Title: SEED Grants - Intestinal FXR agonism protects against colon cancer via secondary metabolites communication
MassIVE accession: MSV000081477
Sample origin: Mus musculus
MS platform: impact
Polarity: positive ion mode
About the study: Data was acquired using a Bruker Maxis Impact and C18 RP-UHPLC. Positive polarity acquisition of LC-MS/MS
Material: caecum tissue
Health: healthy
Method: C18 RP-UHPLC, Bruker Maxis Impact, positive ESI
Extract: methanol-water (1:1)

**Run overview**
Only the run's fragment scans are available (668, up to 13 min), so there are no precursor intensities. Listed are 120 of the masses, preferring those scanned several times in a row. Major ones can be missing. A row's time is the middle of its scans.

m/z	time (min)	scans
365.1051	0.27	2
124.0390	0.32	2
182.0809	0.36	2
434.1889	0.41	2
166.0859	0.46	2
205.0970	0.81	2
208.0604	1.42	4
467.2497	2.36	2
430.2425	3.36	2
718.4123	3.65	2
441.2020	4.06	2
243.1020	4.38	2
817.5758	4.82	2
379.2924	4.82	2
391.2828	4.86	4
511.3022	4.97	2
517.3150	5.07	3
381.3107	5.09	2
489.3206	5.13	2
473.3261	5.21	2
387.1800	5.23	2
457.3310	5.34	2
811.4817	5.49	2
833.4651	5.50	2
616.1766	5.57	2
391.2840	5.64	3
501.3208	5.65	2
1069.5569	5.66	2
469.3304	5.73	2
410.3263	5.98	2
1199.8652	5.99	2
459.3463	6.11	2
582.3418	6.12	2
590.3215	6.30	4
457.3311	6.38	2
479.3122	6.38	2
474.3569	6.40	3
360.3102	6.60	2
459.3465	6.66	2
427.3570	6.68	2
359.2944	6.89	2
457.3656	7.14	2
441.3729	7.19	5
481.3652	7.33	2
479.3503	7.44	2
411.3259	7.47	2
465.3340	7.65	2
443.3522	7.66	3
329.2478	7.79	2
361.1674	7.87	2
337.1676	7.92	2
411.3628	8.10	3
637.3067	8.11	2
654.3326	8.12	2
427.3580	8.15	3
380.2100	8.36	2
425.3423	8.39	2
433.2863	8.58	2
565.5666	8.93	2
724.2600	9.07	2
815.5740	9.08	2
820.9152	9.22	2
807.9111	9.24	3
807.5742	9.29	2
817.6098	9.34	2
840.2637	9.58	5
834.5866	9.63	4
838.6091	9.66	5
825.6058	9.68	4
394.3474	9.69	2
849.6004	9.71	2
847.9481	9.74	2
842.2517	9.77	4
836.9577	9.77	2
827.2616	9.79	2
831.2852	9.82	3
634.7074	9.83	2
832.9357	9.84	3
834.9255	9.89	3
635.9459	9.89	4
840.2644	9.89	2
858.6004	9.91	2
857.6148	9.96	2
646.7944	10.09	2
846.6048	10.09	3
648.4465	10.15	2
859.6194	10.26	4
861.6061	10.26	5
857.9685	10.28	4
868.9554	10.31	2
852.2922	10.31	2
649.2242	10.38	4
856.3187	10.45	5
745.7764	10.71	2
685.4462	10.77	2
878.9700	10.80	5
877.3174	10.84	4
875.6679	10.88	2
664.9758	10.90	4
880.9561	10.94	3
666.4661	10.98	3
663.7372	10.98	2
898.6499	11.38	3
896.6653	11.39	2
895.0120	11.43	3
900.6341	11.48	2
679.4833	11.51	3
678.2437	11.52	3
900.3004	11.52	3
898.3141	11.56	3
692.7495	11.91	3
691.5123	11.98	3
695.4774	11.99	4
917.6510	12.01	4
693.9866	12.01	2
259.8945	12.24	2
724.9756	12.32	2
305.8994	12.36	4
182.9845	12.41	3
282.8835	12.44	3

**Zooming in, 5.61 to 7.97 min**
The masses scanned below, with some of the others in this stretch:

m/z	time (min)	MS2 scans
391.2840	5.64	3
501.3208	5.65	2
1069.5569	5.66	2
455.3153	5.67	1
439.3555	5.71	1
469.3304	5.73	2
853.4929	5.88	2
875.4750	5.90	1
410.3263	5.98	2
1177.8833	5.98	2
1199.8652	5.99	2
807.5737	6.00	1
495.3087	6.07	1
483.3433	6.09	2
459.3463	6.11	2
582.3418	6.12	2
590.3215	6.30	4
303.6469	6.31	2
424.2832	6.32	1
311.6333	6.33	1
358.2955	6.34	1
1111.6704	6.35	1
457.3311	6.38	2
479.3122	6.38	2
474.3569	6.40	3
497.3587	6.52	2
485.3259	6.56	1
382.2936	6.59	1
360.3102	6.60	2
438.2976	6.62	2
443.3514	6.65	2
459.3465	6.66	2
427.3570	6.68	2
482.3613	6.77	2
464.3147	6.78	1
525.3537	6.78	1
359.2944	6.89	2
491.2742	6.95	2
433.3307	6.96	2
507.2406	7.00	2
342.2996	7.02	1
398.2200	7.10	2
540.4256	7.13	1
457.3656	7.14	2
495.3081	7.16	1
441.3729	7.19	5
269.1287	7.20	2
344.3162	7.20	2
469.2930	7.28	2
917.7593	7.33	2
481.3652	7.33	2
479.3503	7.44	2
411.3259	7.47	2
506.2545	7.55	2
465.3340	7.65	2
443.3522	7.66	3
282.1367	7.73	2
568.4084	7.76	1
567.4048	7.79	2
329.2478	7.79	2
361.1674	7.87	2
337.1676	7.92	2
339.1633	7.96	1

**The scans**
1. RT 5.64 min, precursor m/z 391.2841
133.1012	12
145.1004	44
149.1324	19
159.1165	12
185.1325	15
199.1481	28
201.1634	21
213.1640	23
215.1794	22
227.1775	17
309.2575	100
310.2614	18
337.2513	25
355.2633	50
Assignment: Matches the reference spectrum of 12-Ketolithocholic acid. Formula C24H38O4, ion [M+H]+, structure C1(O)CCC2(C)C(CCC3C2CC(=O)C2(C)C(C(C)CCC(=O)O)CCC32)C1.
Peak assignments:
- 355.2633: C24H35O2+ (2 H2O lost)
- 337.2513: C24H33O+ (3 H2O lost)
- 309.2575: C23H33+
- 215.1794: C16H23+
- 213.1640: C16H21+
- 201.1634: C15H21+
- 199.1481: C15H19+
- 185.1325: C14H17+
- 159.1165: C12H15+
- 149.1324: C11H17+
- 145.1004: C11H13+
- 133.1012: C10H13+

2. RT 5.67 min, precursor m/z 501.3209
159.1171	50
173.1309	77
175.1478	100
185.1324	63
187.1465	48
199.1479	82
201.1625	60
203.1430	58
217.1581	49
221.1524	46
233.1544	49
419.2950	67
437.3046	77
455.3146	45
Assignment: Composition C30H45O6+; not identified further. Confidence 1.00. Class: Prenol lipids.
Peak assignments:
- 455.3146: C29H43O4+ (CH2O2 lost)
- 437.3046: C29H41O3+ (CH2O2 + H2O lost)
- 419.2950: C29H39O2+
- 221.1524: C14H21O2+
- 217.1581: C15H21O+
- 203.1430: C14H19O+
- 201.1625: C15H21+
- 199.1479: C15H19+
- 185.1324: C14H17+
- 175.1478: C13H19+
- 159.1171: C12H15+

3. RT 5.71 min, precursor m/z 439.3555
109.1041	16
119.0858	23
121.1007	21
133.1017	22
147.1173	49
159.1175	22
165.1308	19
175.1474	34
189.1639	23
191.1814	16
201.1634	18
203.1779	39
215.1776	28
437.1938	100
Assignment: Composition C30H47O2+; not identified further.

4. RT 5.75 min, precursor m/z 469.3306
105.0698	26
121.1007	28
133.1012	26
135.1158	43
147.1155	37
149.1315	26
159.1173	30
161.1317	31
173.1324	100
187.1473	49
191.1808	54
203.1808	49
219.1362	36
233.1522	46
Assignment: Composition C30H45O4+; not identified further. Confidence 1.00.
Peak assignments:
- 233.1522: C15H21O2+
- 219.1362: C14H19O2+
- 187.1473: C14H19+
- 173.1324: C13H17+
- 161.1317: C12H17+
- 159.1173: C12H15+
- 149.1315: C11H17+
- 147.1155: C11H15+
- 135.1158: C10H15+
- 133.1012: C10H13+
- 121.1007: C9H13+
- 105.0698: C8H9+

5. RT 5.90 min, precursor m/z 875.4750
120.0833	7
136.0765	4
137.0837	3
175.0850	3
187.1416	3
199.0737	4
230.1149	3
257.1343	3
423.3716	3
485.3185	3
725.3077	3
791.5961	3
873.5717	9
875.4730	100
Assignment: Tentative composition C45H72NaO15+. This ion alone may not settle the call.

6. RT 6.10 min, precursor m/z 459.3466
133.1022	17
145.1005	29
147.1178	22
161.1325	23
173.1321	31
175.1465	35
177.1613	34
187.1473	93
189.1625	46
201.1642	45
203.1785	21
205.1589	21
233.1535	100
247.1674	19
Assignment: Ion C29H47O4+, likely [M+H]+ of C29H46O4; structure open. Confidence 0.97.
Peak assignments:
- 247.1674: C16H23O2+
- 233.1535: C15H21O2+
- 205.1589: C14H21O+
- 203.1785: C15H23+
- 189.1625: C14H21+
- 187.1473: C14H19+
- 173.1321: C13H17+
- 161.1325: C12H17+
- 145.1005: C11H13+

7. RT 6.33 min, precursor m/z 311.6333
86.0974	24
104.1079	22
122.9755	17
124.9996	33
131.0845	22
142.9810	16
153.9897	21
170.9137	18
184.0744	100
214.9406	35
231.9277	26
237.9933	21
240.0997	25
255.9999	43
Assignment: Unknown.

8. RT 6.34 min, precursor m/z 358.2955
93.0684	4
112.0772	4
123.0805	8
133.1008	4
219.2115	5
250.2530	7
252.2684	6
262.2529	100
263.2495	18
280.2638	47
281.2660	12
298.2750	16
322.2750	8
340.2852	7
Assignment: Composition C20H40NO4+; not identified further. This scan alone may not settle the call. Confidence 0.93.
Peak assignments:
- 280.2638: C18H34NO+ (C2H6O3 lost)
- 262.2529: C18H32N+
- 252.2684: C17H34N+
- 250.2530: C17H32N+
- 133.1008: C10H13+
- 123.0805: C8H11O+

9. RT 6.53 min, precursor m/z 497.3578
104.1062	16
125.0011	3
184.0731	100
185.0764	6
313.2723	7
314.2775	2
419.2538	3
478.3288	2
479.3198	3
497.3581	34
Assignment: Candidate ion formulas, none certain: C27H49N2O6+, score 0.46. Small ions: 104.1062 C5H14NO+. Commonly read as 104.1062 (choline), though other structures fit.

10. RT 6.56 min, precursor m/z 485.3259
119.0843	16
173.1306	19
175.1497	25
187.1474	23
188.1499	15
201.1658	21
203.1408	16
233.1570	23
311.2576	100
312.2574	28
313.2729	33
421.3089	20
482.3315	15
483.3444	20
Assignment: Composition C30H45O5+; not identified further.

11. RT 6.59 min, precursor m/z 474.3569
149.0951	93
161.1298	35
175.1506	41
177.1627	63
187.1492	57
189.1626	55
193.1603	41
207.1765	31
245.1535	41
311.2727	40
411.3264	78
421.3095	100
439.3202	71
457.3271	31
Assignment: Ion C29H48NO4+, likely [M+NH4]+ of C29H44O4; structure open. Confidence 0.96.
Chance of each structure for C29H44O4 [M+NH4]+:
- 0.06 CC(C)=CCCC1=C2C(CC3(C)C2CC(O)C2C4(C)CCC(O)C(C)C4CCC23C)OC1=O
- 0.03 30-Norhederagenin, C=C1CCC2(C(=O)O)CCC3(C)C(=CCC4C5(C)CCC(O)C(C)(CO)C5CCC43C)C2C1
- 0.03 CC1CCCC2(C(=O)O)CCC3(C)C(=CCC4C5(C)CC(=O)C(O)C(C)(C)C5CCC43C)C12
- 0.88 none of these
Peak assignments:
- 439.3202: C29H43O3+ (H2O + NH3 lost)
- 421.3095: C29H41O2+ (2 H2O + NH3 lost)
- 411.3264: C28H43O2+ (CH5NO2 lost)
- 311.2727: C23H35+
- 245.1535: C16H21O2+
- 189.1626: C14H21+
- 177.1627: C13H21+
- 149.0951: C10H13O+

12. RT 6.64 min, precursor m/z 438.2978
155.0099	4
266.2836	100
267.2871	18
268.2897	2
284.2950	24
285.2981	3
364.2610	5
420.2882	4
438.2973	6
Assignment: C21H44NO6P, seen as [M+H]+: LPE O-16:1. (ether lysophosphatidylethanolamine).
Peak assignments:
- 438.2973: C21H45NO6P+ precursor
- 364.2610: C18H39NO4P+ (C3H6O2 lost)
- 284.2950: C18H38NO+
- 266.2836: C18H36N+
- 155.0099: C3H8O5P+

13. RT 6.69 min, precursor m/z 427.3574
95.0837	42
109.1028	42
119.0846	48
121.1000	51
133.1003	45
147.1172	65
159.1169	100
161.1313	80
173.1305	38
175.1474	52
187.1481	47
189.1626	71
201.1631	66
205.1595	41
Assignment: Composition C29H47O2+; not identified further. Confidence 1.00.
Peak assignments:
- 201.1631: C15H21+
- 189.1626: C14H21+
- 187.1481: C14H19+
- 175.1474: C13H19+
- 161.1313: C12H17+
- 159.1169: C12H15+
- 147.1172: C11H15+
- 133.1003: C10H13+
- 121.1000: C9H13+
- 119.0846: C9H11+

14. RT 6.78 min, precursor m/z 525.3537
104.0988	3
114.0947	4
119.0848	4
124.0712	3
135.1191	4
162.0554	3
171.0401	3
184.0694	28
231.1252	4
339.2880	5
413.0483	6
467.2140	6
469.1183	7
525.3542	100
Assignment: Small ions: 119.0848 C9H11+.

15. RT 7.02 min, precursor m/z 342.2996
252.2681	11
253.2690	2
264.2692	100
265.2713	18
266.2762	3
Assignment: Composition C20H40NO3+; not identified further. This ion alone may not settle the call.

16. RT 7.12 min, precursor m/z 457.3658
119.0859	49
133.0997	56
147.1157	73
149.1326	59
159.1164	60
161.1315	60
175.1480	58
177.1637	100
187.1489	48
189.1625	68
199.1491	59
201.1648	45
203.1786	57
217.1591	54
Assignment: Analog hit: Soyaspongenol C | CC1(C)C=CC2(C)CCC3(C)C(=CCC4C5(C)CCC(O)C(C)(CO)C5CCC43C)C2C1 | [M+H]+ | delta +15.9949 | +O. (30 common, 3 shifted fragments) Formula C30H48O3, [M+H]+. The formula is firmer than the structure.
Peak assignments:
- 203.1786: C15H23+
- 189.1625: C14H21+
- 177.1637: C13H21+
- 175.1480: C13H19+
- 161.1315: C12H17+
- 159.1164: C12H15+
- 149.1326: C11H17+
- 147.1157: C11H15+
- 119.0859: C9H11+

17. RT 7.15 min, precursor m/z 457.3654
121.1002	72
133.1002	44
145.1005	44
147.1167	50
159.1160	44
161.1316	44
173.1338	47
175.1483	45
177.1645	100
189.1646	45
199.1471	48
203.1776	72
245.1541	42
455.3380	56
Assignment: Composition C30H49O3+; not identified further. This scan alone may not settle the call.

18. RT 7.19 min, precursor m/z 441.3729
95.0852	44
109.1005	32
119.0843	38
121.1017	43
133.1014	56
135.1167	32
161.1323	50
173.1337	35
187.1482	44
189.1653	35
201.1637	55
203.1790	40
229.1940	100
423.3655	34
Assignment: Composition C30H49O2+; not identified further. Confidence 1.00.
Peak assignments:
- 229.1940: C17H25+
- 203.1790: C15H23+
- 201.1637: C15H21+
- 187.1482: C14H19+
- 161.1323: C12H17+
- 135.1167: C10H15+
- 133.1014: C10H13+
- 121.1017: C9H13+
- 119.0843: C9H11+
- 109.1005: C8H13+
- 95.0852: C7H11+

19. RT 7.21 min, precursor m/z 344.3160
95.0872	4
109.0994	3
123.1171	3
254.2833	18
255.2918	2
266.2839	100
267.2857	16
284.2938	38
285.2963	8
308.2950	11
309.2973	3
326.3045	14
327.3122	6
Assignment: [M+H]+ of Cer 20:0;O2, C20H41NO3. Confidence 0.93.
Peak assignments:
- 326.3045: C20H40NO2+ (H2O lost)
- 308.2950: C20H38NO+ (2 H2O lost)
- 284.2938: C18H38NO+ (C2H4O2 lost)
- 266.2839: C18H36N+ (C2H6O3 lost)
- 254.2833: C17H36N+ (C3H6O3 lost)

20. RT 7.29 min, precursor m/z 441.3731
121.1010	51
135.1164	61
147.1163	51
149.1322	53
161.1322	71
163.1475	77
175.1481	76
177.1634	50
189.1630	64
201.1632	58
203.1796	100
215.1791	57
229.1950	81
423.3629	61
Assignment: [M+H]+ of Soyaspongenol C (C30H48O2); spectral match. CC1(C)C=CC2(C)CCC3(C)C(=CCC4C5(C)CCC(O)C(C)(CO)C5CCC43C)C2C1.
Peak assignments:
- 229.1950: C17H25+
- 215.1791: C16H23+
- 203.1796: C15H23+
- 201.1632: C15H21+
- 189.1630: C14H21+
- 177.1634: C13H21+
- 175.1481: C13H19+
- 163.1475: C12H19+
- 161.1322: C12H17+
- 149.1322: C11H17+
- 147.1163: C11H15+
- 135.1164: C10H15+
- 121.1010: C9H13+

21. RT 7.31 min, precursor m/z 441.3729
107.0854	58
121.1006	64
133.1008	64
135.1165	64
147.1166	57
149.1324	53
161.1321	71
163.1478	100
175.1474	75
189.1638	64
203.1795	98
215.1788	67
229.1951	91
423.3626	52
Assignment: Level 2: Soyaspongenol C | C30H48O2 | [M+H]+ | C1=CC2(C)CCC3(C)C(=CCC4C5(C)CCC(O)C(C)(CO)C5CCC43C)C2CC1(C)C.
Peak assignments:
- 423.3626: C30H47O+ (H2O lost)
- 229.1951: C17H25+
- 215.1788: C16H23+
- 203.1795: C15H23+
- 189.1638: C14H21+
- 175.1474: C13H19+
- 163.1478: C12H19+
- 161.1321: C12H17+
- 149.1324: C11H17+
- 147.1166: C11H15+
- 135.1165: C10H15+
- 133.1008: C10H13+
- 121.1006: C9H13+
- 107.0854: C8H11+

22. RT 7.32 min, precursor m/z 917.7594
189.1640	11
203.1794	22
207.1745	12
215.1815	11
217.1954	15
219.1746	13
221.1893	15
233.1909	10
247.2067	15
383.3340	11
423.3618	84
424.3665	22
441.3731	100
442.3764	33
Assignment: Composition C60H101O6+; not identified further. Confidence 0.97. Class: Prenol lipids.
Peak assignments:
- 441.3731: C30H49O2+
- 423.3618: C30H47O+
- 221.1893: C15H25O+
- 219.1746: C15H23O+
- 207.1745: C14H23O+
- 203.1794: C15H23+
- 189.1640: C14H21+

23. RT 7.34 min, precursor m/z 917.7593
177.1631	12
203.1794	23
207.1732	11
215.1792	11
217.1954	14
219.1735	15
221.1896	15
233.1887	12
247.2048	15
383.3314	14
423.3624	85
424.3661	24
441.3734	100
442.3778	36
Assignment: Composition C60H101O6+; not identified further. Confidence 0.97.
Peak assignments:
- 423.3624: C30H47O+
- 383.3314: C27H43O+
- 247.2048: C17H27O+
- 233.1887: C16H25O+
- 221.1896: C15H25O+
- 219.1735: C15H23O+
- 217.1954: C16H25+
- 215.1792: C16H23+
- 207.1732: C14H23O+
- 203.1794: C15H23+
- 177.1631: C13H21+

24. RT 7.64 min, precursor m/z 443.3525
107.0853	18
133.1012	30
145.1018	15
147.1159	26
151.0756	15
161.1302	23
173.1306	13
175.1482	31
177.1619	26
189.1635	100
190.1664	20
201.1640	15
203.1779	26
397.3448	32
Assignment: Composition C29H47O3+; not identified further. Confidence 0.99.
Chance of each structure for C29H46O3 [M+H]+:
- 0.18 CC(=O)C1CCC2(C=O)CCC3(C)C(CCC4C5(C)CCC(O)C(C)(C)C5CCC43C)C12
- 0.08 C=C(C)C1CCC2(C(=O)O)CCC3C(CCC4C3(C)CCC3C(C)(C)C(O)CCC34C)C12
- 0.74 none of these
Peak assignments:
- 397.3448: C28H45O+ (CH2O2 lost)
- 203.1779: C15H23+
- 201.1640: C15H21+
- 189.1635: C14H21+
- 175.1482: C13H19+
- 151.0756: C9H11O2+
- 147.1159: C11H15+
- 133.1012: C10H13+
- 107.0853: C8H11+

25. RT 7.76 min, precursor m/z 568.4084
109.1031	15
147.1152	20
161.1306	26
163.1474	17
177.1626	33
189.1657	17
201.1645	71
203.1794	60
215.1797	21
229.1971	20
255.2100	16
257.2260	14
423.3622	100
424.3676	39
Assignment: Tentative composition C36H55O5+. What was isolated is the M+1 isotope of that ion. Confidence 0.50.

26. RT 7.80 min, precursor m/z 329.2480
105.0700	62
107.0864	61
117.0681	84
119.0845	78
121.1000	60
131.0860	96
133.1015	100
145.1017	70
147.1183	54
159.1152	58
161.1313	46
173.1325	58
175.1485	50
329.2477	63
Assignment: Composition C22H33O2+; not identified further. This scan alone may not settle the call.

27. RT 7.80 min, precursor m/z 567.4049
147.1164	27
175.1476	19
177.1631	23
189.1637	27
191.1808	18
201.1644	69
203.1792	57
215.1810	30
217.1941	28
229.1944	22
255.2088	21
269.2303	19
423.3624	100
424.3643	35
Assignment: Tentative composition C36H55O5+. Confidence 0.88.
Chance of each structure for C36H56O6 [M+H-H2O]+:
- 0.14 CC1=C(O)C(=O)CC(OC2CC(C)(C)CC3C4=CCC5C6(C)CCC(O)C(C)(CO)C6CCC5(C)C4(C)CCC23C)O1
- 0.86 none of these
Peak assignments:
- 423.3624: C30H47O+
- 255.2088: C19H27+
- 229.1944: C17H25+
- 217.1941: C16H25+
- 203.1792: C15H23+
- 189.1637: C14H21+
- 177.1631: C13H21+
- 175.1476: C13H19+
- 147.1164: C11H15+

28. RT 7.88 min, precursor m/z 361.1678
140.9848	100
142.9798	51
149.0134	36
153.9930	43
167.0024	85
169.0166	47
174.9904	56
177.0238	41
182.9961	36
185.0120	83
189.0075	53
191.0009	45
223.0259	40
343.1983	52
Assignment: Reads as metal adduct ion. Confidence 0.82.

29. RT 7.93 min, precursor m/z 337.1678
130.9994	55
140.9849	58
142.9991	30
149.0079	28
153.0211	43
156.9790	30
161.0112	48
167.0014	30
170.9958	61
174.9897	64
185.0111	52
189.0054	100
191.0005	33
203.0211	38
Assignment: Reads as metal adduct ion. Confidence 0.71.

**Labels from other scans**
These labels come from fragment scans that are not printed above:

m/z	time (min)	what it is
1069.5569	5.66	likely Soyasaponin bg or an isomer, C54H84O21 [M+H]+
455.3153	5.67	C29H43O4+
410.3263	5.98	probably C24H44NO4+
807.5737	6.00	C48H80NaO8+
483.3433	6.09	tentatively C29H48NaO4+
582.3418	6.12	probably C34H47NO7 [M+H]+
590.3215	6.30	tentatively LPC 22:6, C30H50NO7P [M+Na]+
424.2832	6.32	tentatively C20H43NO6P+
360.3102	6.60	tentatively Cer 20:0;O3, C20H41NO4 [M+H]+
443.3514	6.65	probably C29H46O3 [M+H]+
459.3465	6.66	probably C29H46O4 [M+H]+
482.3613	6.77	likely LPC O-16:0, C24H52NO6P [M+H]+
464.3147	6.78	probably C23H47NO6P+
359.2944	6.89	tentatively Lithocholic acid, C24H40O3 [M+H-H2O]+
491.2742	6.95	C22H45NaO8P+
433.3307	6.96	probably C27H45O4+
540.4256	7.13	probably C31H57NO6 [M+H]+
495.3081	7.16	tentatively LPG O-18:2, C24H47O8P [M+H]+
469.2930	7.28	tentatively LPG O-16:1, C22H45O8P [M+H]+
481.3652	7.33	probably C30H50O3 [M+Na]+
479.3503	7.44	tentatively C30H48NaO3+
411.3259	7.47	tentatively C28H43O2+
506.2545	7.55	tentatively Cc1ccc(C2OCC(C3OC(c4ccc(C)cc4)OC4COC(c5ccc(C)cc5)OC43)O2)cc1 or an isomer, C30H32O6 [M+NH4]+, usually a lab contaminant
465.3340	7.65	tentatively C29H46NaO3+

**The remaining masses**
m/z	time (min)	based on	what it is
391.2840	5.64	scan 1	putatively 12-Ketolithocholic acid, C24H38O4 [M+H]+
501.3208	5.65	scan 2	C30H45O6+
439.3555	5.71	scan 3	probably C30H47O2+
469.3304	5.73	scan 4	C30H45O4+
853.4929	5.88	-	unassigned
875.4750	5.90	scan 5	tentatively C45H72NaO15+
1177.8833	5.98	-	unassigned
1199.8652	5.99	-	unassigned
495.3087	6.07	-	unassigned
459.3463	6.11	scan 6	probably C29H46O4 [M+H]+
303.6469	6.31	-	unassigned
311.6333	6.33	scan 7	unassigned
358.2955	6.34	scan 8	probably C20H40NO4+
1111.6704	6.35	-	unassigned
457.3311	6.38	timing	probably [M+H]+ of the molecule that gives 474.3569 (C29H44O4)
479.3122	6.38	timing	probably [M+Na]+ of the molecule that gives 474.3569 (C29H44O4)
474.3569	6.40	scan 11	probably C29H44O4 [M+NH4]+
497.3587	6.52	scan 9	unassigned
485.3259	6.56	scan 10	probably C30H45O5+
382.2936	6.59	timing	probably [M+Na]+ of the molecule that gives 360.3102 (tentatively Cer 20:0;O3)
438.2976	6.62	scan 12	putatively LPE O-16:1, C21H44NO6P [M+H]+
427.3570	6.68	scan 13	C29H47O2+
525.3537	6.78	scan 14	unassigned
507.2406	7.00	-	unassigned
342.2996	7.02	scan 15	probably C20H40NO3+
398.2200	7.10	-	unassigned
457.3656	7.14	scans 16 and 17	probably C30H48O3 [M+H]+
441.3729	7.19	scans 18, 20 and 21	putatively Soyaspongenol C, C30H48O2 [M+H]+
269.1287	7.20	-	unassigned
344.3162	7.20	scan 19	Cer 20:0;O2, C20H41NO3 [M+H]+
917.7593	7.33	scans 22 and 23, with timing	probably [2M+H]+ of the molecule that gives 481.3652 (C30H50O3)
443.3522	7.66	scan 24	C29H47O3+
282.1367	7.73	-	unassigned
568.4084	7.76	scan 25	perhaps an isotope peak of C36H55O5+
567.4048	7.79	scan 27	tentatively C36H55O5+
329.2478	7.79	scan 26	probably C22H33O2+
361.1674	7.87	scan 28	probably a metal adduct ion
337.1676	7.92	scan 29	probably a metal adduct ion
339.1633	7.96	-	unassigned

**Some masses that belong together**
- At 6.40 min, 3 masses probably come from one molecule, C29H44O4: 474.3569 [M+NH4]+, 457.3311 [M+H]+ and 479.3122 [M+Na]+.
- At 6.60 min, 2 masses probably come from one molecule, tentatively Cer 20:0;O3 (C20H41NO4): 360.3102 [M+H]+ and 382.2936 [M+Na]+.
- At 7.33 min, 2 masses probably come from one molecule, C30H50O3: 481.3652 [M+Na]+ and 917.7593 [2M+H]+.